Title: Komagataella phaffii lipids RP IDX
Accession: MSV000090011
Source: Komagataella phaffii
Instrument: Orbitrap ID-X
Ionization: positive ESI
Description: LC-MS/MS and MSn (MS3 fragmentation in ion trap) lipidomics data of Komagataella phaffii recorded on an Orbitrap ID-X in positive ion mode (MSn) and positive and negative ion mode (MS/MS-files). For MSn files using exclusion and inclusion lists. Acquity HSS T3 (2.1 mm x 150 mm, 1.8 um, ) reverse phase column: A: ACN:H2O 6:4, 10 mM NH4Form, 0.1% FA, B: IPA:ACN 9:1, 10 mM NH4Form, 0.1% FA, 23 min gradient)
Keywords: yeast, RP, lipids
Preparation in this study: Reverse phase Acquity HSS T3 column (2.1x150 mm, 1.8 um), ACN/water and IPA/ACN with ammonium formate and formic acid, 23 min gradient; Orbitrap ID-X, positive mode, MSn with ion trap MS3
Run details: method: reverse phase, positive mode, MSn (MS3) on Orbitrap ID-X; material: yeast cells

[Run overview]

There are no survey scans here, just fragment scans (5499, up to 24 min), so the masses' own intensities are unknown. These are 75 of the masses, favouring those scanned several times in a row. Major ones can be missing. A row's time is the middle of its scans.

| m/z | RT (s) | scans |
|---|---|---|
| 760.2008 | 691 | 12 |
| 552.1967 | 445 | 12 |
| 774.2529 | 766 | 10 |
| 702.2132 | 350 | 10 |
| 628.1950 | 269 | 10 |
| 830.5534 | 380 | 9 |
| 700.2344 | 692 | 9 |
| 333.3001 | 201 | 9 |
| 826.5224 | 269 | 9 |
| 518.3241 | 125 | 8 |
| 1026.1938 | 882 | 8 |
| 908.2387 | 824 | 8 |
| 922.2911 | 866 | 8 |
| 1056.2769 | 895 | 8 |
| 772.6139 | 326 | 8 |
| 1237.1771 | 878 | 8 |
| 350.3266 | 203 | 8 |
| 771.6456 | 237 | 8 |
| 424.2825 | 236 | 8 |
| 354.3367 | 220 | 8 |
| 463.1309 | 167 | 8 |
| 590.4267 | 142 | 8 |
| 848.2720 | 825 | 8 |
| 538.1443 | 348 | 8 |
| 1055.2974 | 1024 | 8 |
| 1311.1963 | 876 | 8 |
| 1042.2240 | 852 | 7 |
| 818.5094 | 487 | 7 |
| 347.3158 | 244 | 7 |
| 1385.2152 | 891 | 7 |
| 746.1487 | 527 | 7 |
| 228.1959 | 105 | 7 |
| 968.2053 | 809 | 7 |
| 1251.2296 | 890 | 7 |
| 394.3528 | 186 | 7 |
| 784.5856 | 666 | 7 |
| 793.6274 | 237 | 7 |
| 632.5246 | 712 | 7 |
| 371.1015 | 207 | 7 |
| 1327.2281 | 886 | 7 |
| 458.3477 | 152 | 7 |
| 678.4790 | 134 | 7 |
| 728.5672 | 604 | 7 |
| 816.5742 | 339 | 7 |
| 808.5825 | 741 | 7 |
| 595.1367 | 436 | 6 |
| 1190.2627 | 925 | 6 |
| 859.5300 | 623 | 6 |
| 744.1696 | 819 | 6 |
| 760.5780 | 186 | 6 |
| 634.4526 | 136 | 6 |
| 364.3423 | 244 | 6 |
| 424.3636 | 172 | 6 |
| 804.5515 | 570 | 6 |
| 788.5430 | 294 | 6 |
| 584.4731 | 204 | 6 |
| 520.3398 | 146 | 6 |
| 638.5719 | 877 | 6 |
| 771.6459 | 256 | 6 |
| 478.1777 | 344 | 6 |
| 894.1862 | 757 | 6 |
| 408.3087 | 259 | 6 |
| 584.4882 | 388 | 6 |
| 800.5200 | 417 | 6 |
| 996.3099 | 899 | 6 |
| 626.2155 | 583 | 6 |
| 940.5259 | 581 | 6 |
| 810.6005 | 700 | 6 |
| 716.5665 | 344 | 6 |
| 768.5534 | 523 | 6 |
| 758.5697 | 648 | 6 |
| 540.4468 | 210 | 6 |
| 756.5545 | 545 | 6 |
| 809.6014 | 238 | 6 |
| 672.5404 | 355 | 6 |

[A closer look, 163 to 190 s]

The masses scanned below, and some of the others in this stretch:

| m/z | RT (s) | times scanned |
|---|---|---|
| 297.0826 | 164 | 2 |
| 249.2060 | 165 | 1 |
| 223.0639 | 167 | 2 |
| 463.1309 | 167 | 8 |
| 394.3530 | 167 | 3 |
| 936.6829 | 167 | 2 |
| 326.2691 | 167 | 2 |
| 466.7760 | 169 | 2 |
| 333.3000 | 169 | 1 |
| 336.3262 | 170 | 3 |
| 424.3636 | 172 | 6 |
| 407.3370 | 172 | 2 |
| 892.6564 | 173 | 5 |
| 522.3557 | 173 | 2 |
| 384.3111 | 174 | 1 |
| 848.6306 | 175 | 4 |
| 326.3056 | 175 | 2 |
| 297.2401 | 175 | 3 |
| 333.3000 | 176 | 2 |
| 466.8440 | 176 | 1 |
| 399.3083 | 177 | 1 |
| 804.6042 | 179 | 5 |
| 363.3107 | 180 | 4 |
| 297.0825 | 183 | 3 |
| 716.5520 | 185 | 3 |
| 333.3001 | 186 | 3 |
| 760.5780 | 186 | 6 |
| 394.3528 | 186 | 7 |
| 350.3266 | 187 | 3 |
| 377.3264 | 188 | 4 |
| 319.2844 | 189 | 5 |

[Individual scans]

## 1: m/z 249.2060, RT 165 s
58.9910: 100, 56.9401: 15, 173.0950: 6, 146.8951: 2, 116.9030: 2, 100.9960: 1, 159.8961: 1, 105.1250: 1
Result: The ion is C13H29O4+. A better scan would help confirm this. Much of the strong signal is not assigned to this ion.

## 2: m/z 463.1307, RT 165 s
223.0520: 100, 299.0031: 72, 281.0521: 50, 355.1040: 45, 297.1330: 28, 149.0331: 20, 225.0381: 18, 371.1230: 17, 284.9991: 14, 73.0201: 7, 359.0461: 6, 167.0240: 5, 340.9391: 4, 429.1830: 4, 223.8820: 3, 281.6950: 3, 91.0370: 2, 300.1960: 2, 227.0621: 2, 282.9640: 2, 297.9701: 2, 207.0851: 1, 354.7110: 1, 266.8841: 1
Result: Ion formula probably C23H22F3N2O3S+. A better scan would help confirm this.

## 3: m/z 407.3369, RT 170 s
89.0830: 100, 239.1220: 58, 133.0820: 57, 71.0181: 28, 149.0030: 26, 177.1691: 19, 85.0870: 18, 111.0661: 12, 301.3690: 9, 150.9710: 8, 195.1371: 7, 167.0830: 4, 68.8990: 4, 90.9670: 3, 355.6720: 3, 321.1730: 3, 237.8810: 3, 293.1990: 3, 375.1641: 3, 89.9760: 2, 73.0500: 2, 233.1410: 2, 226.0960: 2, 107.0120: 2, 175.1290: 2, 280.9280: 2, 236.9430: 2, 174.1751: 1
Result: Ion formula probably C22H47O6+. A better scan would help confirm this. Much of the strong signal is not assigned to this ion.

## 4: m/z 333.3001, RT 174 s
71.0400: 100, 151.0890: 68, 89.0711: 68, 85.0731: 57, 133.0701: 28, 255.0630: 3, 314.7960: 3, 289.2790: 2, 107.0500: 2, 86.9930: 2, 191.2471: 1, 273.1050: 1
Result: The ion is C19H41O4+. A better scan would help confirm this. Much of the strong signal is not assigned to this ion.

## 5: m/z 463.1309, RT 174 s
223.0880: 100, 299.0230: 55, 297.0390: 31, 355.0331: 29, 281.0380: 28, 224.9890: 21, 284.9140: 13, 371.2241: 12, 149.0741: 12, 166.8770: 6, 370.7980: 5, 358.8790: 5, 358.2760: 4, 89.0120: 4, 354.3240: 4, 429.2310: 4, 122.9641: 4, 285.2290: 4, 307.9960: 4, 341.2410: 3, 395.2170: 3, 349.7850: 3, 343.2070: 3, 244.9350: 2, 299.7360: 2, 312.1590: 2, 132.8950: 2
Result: Ion formula probably C23H22F3N2O3S+. A better scan would help confirm this. Estimated probability 0.80.

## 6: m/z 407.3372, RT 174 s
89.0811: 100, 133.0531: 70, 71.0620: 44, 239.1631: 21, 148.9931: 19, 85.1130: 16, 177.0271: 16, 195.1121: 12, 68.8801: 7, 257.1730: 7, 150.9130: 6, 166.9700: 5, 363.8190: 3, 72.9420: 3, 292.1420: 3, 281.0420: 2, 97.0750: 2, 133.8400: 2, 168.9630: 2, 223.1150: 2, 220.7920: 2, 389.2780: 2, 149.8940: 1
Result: Ion formula probably C22H47O6+. A better scan would help confirm this. Much of the strong signal is not assigned to this ion.

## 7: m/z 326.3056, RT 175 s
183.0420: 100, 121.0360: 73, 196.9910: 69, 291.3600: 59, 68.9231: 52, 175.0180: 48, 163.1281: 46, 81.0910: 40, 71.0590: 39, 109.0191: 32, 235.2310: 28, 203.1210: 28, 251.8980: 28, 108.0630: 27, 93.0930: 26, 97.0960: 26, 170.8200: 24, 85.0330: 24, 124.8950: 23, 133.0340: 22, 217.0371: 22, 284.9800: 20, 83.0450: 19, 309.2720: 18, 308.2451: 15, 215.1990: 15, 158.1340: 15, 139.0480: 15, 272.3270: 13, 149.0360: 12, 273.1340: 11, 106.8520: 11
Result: Ion formula probably C20H40NO2+.

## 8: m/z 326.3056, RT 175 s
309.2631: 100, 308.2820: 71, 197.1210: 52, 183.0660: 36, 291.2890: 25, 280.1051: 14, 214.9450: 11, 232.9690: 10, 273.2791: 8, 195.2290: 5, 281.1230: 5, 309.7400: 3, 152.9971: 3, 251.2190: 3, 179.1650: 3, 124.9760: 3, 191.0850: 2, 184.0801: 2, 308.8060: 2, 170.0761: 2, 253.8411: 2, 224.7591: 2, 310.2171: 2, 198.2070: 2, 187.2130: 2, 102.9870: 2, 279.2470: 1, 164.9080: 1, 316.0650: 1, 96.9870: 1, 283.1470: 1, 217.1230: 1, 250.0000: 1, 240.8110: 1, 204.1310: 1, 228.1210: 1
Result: Ion formula probably C20H40NO2+. Much of the strong signal is not assigned to this ion.

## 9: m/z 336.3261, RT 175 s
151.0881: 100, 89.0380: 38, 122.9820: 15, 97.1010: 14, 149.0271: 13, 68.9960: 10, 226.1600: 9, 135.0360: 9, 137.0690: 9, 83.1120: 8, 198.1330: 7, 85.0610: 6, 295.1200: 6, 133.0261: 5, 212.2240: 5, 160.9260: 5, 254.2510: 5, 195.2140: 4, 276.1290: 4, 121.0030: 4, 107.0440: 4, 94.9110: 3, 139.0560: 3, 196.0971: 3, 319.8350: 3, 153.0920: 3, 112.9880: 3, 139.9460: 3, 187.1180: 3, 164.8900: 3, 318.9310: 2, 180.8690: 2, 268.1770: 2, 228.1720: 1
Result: Small ions: 97.1010 C7H13+, 89.0380 C7H5+. Formula: undetermined. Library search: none.

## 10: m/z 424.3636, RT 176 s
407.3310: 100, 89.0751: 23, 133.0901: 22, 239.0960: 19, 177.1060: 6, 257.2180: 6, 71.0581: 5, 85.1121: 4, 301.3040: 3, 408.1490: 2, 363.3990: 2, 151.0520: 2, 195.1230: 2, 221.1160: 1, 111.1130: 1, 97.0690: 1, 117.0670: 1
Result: The ion is C22H50NO6+. A better scan would help confirm this.

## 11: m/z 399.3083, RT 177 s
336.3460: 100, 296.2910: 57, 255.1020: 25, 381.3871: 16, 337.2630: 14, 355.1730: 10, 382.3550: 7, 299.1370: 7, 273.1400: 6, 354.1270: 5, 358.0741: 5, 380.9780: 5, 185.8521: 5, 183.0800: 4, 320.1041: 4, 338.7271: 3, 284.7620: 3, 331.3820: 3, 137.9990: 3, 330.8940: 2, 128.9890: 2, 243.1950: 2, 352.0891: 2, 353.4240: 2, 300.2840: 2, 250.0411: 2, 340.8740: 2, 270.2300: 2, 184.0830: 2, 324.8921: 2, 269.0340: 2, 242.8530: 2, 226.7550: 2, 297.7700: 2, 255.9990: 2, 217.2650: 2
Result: The ion is C21H44NaO5+. This ion alone may not settle the call. Much of the strong signal is not assigned to this ion.

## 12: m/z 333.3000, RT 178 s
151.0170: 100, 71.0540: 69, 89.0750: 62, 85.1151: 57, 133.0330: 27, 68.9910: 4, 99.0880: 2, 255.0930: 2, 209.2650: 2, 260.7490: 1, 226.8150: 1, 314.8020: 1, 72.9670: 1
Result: The ion is C19H41O4+. A better scan would help confirm this. Much of the strong signal is not assigned to this ion.

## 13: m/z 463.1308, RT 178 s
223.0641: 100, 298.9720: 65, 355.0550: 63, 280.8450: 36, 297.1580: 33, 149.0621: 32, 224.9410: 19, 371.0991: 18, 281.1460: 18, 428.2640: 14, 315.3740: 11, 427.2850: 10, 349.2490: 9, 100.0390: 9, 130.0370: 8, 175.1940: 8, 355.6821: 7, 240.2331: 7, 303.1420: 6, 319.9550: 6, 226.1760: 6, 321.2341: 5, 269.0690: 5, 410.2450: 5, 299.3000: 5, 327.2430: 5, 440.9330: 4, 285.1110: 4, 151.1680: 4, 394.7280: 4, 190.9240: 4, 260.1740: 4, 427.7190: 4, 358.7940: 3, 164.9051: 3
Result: Ion formula probably C23H22F3N2O3S+. A better scan would help confirm this. Estimated probability 0.79.

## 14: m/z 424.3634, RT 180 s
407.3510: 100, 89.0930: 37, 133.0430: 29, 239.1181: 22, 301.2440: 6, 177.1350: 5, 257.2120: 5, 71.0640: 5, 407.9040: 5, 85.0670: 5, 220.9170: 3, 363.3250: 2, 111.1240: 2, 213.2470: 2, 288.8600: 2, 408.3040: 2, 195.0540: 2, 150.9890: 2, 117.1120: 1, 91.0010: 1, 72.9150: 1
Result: The ion is C22H50NO6+. A better scan would help confirm this. Much of the strong signal is not assigned to this ion.

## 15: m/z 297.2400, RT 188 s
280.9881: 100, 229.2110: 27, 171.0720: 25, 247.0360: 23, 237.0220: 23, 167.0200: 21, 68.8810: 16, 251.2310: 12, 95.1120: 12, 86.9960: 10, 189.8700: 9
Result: The ion is C16H34NaO3+. This ion alone may not settle the call.

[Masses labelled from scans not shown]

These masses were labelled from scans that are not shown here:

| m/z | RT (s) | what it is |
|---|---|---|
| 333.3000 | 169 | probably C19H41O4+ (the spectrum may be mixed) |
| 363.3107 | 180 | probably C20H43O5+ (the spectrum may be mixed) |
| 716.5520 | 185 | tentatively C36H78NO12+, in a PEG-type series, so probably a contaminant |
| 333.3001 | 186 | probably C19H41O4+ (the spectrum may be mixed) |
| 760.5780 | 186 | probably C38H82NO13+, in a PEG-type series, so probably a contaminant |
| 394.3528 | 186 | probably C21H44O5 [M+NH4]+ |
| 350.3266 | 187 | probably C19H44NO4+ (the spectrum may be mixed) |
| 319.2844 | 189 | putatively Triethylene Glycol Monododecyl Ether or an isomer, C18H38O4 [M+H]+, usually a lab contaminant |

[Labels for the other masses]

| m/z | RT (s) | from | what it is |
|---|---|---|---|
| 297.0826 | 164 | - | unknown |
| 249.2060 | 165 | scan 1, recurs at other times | probably C13H29O4+ (the spectrum may be mixed) (perhaps background, or a peak's tail) |
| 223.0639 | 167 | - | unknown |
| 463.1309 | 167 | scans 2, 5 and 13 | tentatively C23H22F3N2O3S+ |
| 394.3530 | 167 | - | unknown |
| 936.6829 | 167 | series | likely a PEG-type polymer or detergent, one of a series with steps of C2H4O |
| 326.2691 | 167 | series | likely a PEG-type polymer or detergent, one of a series with steps of C2H4O |
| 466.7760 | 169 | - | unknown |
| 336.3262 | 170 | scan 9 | unknown |
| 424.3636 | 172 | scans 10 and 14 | probably C22H50NO6+ |
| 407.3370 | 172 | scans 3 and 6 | tentatively C22H47O6+ (the spectrum may be mixed) |
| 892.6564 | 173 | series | likely a PEG-type polymer or detergent, one of a series with steps of C2H4O |
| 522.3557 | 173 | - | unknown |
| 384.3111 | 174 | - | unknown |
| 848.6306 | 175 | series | likely a PEG-type polymer or detergent, one of a series with steps of C2H4O |
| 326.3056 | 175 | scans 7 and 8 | tentatively C20H40NO2+ |
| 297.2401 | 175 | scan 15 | probably C16H34NaO3+ |
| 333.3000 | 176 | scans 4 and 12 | probably C19H41O4+ (the spectrum may be mixed) |
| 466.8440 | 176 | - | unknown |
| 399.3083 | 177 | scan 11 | probably C21H44NaO5+ (the spectrum may be mixed) |
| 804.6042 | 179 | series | likely a PEG-type polymer or detergent, one of a series with steps of C2H4O |
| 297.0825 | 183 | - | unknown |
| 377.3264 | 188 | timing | probably [M+H]+ of the molecule that gives 394.3528 (C21H44O5) |

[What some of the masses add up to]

- At 186 s, 2 masses probably come from one molecule, C21H44O5: 394.3528 [M+NH4]+ and 377.3264 [M+H]+.